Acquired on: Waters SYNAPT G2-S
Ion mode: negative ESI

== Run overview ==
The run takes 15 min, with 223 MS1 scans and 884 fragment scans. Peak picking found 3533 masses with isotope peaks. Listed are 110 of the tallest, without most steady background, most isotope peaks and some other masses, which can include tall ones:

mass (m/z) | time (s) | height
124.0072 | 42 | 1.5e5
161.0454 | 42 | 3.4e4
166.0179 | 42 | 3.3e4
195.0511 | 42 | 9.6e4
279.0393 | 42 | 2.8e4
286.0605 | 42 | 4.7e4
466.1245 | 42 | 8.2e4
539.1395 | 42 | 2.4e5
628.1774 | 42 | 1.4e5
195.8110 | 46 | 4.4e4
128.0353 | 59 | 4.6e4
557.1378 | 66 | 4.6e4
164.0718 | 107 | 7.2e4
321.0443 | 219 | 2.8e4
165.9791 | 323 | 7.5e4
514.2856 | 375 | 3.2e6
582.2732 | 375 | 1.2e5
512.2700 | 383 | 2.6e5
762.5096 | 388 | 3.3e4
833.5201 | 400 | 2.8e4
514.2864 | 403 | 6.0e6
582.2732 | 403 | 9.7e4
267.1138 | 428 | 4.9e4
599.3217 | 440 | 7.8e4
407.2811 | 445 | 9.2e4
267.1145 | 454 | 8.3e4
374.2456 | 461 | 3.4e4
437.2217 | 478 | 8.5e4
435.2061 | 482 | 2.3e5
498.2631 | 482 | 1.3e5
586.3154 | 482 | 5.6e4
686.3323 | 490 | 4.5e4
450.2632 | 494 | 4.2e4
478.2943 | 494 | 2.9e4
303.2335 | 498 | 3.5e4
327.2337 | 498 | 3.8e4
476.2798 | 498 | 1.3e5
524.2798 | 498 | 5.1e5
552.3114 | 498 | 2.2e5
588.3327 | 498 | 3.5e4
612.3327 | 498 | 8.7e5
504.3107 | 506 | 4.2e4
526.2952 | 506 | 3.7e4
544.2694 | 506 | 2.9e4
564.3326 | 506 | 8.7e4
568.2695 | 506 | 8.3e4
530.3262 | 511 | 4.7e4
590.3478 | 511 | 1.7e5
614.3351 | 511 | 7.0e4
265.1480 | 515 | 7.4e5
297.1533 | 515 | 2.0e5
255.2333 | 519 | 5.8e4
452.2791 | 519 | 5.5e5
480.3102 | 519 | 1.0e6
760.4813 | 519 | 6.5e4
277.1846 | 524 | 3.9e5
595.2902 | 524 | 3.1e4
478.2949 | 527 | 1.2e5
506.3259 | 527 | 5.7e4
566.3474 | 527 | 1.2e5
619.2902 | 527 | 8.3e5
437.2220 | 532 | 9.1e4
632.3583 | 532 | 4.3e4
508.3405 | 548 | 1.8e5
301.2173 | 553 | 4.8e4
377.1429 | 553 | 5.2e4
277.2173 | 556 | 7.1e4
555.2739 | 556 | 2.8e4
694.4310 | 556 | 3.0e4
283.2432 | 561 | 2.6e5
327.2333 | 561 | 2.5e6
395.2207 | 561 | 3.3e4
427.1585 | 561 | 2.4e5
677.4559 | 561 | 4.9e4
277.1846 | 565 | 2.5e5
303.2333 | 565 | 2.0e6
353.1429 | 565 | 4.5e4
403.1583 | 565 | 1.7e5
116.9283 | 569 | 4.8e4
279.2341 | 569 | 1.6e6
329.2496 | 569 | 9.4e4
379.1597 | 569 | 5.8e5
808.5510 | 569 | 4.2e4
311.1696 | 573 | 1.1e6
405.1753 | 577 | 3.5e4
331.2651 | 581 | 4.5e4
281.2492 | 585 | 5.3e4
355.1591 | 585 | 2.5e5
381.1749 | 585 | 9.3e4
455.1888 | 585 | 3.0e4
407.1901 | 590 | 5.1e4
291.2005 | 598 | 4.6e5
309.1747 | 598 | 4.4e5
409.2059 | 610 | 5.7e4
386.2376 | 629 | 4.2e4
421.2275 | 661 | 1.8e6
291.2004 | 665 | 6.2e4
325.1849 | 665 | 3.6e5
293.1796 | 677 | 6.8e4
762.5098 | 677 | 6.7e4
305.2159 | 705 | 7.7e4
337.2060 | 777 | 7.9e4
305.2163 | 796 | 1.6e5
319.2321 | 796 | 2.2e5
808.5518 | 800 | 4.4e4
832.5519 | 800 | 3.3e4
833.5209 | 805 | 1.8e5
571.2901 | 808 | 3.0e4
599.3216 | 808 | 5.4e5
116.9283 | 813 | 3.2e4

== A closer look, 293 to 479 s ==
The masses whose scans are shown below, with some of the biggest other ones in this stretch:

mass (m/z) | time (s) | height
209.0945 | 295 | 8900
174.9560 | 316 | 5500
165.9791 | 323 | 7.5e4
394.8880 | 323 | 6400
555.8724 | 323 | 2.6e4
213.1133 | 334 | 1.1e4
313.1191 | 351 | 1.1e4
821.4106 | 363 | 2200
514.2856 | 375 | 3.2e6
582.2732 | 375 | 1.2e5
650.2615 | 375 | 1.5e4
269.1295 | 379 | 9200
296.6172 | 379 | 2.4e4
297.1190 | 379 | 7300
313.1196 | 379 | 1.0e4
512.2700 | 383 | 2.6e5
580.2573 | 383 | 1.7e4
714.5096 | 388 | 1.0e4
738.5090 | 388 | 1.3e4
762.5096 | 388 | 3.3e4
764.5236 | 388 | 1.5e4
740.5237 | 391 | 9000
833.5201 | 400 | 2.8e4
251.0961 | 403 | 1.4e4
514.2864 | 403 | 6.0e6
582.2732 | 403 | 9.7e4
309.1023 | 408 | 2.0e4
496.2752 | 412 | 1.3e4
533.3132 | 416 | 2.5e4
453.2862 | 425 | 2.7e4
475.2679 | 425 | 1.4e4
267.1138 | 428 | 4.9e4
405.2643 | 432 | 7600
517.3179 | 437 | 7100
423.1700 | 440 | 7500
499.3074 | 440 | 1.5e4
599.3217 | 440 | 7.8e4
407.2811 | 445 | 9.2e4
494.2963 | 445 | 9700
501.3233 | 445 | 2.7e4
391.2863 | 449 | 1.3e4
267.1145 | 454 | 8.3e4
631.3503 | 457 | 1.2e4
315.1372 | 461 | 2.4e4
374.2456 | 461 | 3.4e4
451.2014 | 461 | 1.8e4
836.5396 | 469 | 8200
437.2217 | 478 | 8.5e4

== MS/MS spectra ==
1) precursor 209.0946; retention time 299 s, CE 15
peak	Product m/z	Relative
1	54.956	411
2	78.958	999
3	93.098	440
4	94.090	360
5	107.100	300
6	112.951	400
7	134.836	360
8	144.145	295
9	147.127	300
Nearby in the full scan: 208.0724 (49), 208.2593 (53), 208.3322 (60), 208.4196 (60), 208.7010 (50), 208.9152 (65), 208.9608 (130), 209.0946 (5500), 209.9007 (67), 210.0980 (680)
Tentative composition C8H18O4P-. A better scan would help confirm this. Some main peaks are unassigned, so the spectrum may be mixed.

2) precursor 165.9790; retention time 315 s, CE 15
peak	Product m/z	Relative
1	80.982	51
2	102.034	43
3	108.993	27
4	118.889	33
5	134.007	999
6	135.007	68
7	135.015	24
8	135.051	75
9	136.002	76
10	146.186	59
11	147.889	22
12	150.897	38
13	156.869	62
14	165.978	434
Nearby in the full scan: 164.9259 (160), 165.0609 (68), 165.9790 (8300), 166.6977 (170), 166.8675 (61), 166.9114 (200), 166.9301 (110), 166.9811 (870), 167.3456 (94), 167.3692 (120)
Formula candidates: C7H4NS2-, score 0.70. If right, neutral C7H5NS2, [M-H]-. If C7H4NS2-: assigned ions: 134.007 C7H4NS-, 102.034 C7H4N-.

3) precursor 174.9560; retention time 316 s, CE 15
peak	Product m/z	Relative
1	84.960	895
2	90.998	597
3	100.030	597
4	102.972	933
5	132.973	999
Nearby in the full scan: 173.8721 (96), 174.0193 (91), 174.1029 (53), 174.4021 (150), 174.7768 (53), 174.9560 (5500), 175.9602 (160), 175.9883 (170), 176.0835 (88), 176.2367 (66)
Likely inorganic or metal-containing ion. A better scan would help confirm this. Estimated probability 0.78.

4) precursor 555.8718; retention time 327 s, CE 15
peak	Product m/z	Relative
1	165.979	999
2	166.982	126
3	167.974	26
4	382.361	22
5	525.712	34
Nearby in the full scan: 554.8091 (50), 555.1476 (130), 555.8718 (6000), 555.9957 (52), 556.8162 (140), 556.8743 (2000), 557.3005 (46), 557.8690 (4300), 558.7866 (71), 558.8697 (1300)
Likely inorganic or metal-containing ion. Estimated probability 0.80.

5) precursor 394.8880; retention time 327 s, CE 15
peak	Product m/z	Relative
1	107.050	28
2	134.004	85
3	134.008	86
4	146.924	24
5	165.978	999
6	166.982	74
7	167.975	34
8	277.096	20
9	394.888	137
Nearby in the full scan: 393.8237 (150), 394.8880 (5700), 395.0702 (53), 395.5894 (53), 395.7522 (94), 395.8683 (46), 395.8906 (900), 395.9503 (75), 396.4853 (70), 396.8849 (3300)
Likely inorganic or metal-containing ion. Estimated probability 0.80.

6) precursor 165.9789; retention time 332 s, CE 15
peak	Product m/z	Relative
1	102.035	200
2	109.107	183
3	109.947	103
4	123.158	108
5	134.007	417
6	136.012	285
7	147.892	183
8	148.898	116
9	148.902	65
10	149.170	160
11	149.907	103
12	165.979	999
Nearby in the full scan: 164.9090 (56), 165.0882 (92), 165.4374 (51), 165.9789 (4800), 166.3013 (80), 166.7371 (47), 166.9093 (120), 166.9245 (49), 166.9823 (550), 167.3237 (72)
Tentative composition C7H4NS2-. A better scan would help confirm this.

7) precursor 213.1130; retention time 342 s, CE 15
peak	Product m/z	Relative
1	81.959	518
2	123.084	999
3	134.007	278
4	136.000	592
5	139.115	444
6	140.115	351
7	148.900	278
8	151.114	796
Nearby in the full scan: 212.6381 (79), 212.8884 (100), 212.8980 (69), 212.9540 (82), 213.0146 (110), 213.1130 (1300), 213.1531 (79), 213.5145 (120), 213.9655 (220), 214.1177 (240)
The ion is C11H17O4-. A better scan would help confirm this. Some main peaks are unassigned, so the spectrum may be mixed. The spectrum may be mixed.

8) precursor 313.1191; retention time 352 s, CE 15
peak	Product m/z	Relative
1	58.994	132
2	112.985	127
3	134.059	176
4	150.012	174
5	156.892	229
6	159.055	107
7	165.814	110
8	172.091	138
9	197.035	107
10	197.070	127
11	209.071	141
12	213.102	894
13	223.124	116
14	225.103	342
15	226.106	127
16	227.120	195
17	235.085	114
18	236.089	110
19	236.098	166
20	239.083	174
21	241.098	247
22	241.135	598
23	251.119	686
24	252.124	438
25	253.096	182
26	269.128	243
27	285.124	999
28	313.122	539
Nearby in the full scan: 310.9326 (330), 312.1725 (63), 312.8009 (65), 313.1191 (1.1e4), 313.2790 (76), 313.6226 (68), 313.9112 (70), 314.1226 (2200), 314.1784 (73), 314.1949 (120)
Mass differences fit CO to 285.124, CO2 to 269.128.

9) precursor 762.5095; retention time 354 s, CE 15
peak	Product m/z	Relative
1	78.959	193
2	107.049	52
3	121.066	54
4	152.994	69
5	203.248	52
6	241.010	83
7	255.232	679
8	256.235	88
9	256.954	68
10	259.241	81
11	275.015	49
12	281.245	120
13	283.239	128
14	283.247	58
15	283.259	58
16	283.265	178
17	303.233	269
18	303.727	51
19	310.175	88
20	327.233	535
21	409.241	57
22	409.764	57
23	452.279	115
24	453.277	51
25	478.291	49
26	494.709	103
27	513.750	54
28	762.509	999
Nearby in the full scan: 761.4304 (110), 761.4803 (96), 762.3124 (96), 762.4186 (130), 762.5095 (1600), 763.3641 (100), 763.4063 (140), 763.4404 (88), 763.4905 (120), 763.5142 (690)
Probably PE 38:6, C43H74NO8P, as [M-H]-. Estimated probability 0.84.

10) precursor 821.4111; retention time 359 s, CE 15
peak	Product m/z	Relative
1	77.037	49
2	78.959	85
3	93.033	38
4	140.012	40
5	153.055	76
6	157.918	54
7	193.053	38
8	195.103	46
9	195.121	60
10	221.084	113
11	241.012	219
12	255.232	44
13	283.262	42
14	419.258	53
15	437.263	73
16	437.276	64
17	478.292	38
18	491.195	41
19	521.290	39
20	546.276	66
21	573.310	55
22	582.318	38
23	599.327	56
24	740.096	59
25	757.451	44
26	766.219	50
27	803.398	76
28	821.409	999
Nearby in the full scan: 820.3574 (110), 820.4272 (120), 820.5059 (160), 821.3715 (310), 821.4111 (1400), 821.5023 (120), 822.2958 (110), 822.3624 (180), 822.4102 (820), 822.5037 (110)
Mass differences fit H2O to 803.398.

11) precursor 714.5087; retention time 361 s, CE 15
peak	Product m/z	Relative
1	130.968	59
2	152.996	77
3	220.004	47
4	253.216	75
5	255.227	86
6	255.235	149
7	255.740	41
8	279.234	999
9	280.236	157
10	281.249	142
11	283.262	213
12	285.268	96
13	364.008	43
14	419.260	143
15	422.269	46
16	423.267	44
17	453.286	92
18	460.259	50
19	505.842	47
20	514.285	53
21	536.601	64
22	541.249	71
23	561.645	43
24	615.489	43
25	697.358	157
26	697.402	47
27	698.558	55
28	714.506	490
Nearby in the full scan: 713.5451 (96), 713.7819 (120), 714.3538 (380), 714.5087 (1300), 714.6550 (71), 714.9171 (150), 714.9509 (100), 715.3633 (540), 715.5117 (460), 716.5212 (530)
Tentatively the lipid PE 34:2 (C39H74NO8P, [M-H]-). A better scan would help confirm this. Estimated probability 0.63. The spectrum may be mixed.

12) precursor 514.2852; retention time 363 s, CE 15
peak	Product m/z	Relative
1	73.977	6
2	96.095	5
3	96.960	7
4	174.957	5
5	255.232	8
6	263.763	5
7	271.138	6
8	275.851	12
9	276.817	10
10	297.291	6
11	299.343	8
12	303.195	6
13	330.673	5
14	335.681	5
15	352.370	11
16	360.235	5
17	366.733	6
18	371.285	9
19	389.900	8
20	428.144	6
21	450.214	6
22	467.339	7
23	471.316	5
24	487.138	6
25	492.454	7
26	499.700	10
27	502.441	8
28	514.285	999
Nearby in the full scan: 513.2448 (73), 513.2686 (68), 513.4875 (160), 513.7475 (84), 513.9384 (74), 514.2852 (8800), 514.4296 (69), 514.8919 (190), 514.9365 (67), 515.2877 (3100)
The ion is C26H44NO7S-. A better scan would help confirm this.

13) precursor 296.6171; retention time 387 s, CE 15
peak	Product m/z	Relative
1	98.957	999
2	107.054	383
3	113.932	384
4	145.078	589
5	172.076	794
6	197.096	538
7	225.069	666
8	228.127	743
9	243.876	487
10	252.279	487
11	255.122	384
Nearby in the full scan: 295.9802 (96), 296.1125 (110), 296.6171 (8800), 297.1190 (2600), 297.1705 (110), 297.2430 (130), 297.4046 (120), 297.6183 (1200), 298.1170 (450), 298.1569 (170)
Likely multiply charged ion. Another ion of the same compound would help confirm this. Estimated probability 0.90.

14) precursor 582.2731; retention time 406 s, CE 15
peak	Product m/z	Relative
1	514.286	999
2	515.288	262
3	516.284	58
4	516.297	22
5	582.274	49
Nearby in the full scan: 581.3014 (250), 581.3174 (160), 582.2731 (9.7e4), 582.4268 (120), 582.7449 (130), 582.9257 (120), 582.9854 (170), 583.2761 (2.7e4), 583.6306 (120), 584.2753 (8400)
C27H45NNaO9S-; most likely C26H45NO7S as [M-H+HCOONa]-. No structure assigned. Estimated probability 0.80. Class: Steroids and steroid derivatives. Another ion of the same compound would help confirm this.

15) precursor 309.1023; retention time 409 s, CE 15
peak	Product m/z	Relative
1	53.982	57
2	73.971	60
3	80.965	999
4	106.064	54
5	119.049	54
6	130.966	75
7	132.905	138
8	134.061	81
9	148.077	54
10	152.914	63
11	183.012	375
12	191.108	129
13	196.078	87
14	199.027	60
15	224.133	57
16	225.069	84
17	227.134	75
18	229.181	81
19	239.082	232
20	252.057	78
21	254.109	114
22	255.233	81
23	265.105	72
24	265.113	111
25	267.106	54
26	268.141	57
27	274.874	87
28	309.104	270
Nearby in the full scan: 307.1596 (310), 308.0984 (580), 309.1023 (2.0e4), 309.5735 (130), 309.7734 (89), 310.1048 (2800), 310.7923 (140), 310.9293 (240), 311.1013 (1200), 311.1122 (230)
Mass differences fit CO2 to 265.113.

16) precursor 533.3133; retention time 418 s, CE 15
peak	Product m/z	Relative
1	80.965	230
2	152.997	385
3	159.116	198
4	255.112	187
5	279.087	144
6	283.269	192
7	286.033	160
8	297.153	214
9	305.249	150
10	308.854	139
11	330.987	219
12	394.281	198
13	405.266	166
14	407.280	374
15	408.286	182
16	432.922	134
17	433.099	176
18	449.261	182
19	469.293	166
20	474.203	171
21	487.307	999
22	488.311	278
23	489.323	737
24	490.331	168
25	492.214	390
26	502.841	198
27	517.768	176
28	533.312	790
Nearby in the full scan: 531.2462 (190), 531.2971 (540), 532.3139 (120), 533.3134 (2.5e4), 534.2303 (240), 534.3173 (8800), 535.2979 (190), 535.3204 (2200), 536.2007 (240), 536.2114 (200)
Mass differences fit CO2 to 489.323, CH2O2 to 487.307. Tentative composition C30H45O8-.

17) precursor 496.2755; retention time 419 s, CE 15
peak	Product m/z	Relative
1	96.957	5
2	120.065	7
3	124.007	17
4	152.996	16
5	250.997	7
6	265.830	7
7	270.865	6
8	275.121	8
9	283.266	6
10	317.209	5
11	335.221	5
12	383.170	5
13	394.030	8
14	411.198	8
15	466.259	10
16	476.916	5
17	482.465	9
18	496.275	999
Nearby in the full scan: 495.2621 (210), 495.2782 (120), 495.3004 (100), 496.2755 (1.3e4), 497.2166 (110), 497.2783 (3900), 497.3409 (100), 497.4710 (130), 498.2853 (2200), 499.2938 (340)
Tentative composition C26H42NO6S-. Another ion of the same compound would help confirm this.

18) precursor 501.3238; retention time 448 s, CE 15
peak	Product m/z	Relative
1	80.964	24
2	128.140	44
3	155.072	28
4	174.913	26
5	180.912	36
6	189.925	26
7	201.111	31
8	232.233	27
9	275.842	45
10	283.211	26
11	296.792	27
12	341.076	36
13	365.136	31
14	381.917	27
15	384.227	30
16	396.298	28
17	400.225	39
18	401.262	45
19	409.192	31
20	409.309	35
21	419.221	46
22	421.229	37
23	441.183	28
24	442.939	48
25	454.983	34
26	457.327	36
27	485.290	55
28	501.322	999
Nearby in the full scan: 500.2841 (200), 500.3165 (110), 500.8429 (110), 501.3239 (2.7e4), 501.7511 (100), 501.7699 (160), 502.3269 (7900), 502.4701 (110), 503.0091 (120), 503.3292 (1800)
Tentative composition C30H45O6-.

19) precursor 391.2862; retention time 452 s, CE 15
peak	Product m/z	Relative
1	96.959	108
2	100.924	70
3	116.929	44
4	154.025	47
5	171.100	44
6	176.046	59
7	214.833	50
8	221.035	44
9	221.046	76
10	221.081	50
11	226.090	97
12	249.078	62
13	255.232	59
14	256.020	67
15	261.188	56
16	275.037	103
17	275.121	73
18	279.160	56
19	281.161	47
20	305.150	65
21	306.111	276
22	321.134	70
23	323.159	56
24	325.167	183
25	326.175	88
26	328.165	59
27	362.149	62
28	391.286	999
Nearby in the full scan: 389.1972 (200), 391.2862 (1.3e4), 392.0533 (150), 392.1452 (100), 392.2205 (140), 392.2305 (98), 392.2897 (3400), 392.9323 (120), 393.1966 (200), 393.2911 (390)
Tentative composition C24H39O4-.

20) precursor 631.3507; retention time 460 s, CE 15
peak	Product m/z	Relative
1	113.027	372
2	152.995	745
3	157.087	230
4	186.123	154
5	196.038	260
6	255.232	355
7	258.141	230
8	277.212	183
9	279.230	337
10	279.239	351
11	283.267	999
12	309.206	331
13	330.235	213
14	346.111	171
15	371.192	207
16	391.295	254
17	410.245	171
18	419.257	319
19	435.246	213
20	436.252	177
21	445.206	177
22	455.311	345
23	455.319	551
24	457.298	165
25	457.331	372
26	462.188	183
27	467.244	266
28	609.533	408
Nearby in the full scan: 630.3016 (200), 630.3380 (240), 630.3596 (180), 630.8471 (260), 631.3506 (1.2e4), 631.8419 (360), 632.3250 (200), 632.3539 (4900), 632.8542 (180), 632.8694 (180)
Tentative composition C35H51O10-. This spectrum alone may not be enough to confirm it.

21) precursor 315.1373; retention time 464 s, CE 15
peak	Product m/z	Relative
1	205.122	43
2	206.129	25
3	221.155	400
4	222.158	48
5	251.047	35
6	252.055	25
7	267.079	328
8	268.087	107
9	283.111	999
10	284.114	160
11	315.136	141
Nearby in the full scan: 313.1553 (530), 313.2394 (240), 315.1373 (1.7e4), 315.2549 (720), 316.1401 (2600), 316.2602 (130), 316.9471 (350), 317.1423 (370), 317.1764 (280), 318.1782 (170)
Mass differences fit CH4O to 283.111. Formula candidates: C15H24O5P-, score 0.82. If right, neutral C15H25O5P, [M-H]-. If C15H24O5P-: assigned product ions: 283.111 C14H20O4P-, 267.079 C13H16O4P-, 221.155 C14H21O2-.

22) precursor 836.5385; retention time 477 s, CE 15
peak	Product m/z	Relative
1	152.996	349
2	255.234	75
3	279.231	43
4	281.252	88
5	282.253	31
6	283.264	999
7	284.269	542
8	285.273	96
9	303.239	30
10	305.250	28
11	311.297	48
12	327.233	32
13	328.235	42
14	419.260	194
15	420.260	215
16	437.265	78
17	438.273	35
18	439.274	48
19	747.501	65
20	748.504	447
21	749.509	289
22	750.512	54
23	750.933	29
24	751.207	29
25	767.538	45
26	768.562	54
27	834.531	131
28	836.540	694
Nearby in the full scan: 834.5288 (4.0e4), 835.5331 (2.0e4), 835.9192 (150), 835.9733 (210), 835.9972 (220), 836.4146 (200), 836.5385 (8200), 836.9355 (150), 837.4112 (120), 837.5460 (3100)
The ion is C46H77NO10P-. Estimated probability 0.96. Class: Glycerophospholipids. What was isolated is the M+2 isotope of that ion.

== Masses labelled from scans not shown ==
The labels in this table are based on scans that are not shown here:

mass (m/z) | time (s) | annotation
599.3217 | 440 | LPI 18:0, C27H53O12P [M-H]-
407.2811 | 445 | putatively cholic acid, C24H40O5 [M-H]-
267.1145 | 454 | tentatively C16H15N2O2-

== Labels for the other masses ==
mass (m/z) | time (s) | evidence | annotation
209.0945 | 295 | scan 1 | tentatively C8H18O4P- (the spectrum may be mixed)
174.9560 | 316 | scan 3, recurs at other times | probably an inorganic or metal-containing ion (perhaps background, or a peak's tail)
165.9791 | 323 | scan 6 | tentatively C7H4NS2-
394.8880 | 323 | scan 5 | probably an inorganic or metal-containing ion
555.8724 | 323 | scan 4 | probably an inorganic or metal-containing ion
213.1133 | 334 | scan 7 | probably C11H17O4- (the spectrum may be mixed)
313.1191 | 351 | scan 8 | no label
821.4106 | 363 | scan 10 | no label
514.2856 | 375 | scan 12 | probably C26H44NO7S-
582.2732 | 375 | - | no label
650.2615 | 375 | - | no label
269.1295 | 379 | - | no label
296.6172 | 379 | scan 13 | probably a multiply charged ion
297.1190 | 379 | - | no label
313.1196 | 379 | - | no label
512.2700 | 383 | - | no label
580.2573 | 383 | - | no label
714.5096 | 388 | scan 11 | tentatively PE 34:2, C39H74NO8P [M-H]- (the spectrum may be mixed)
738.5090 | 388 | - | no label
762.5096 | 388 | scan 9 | likely PE 38:6, C43H74NO8P [M-H]-
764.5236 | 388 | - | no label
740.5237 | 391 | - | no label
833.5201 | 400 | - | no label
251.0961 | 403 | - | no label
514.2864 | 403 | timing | probably [M-H]- of the molecule that gives 582.2732 (C26H45NO7S)
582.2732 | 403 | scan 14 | probably C26H45NO7S [M-H+HCOONa]-
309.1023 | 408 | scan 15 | no label
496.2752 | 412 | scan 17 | tentatively C26H42NO6S-
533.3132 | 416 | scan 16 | tentatively C30H45O8-
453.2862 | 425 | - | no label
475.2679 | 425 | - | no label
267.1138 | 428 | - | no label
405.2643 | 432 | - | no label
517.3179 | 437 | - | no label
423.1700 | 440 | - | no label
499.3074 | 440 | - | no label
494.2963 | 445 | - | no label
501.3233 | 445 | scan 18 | tentatively C30H45O6-
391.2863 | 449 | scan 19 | tentatively C24H39O4-
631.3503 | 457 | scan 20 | tentatively C35H51O10-
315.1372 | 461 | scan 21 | no label
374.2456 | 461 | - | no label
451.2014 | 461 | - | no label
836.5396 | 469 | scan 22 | perhaps an isotope peak of C46H77NO10P-
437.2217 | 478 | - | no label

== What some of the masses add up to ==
- At 403 s, 2 masses probably come from one molecule, C26H45NO7S: 582.2732 [M-H+HCOONa]- and 514.2864 [M-H]-.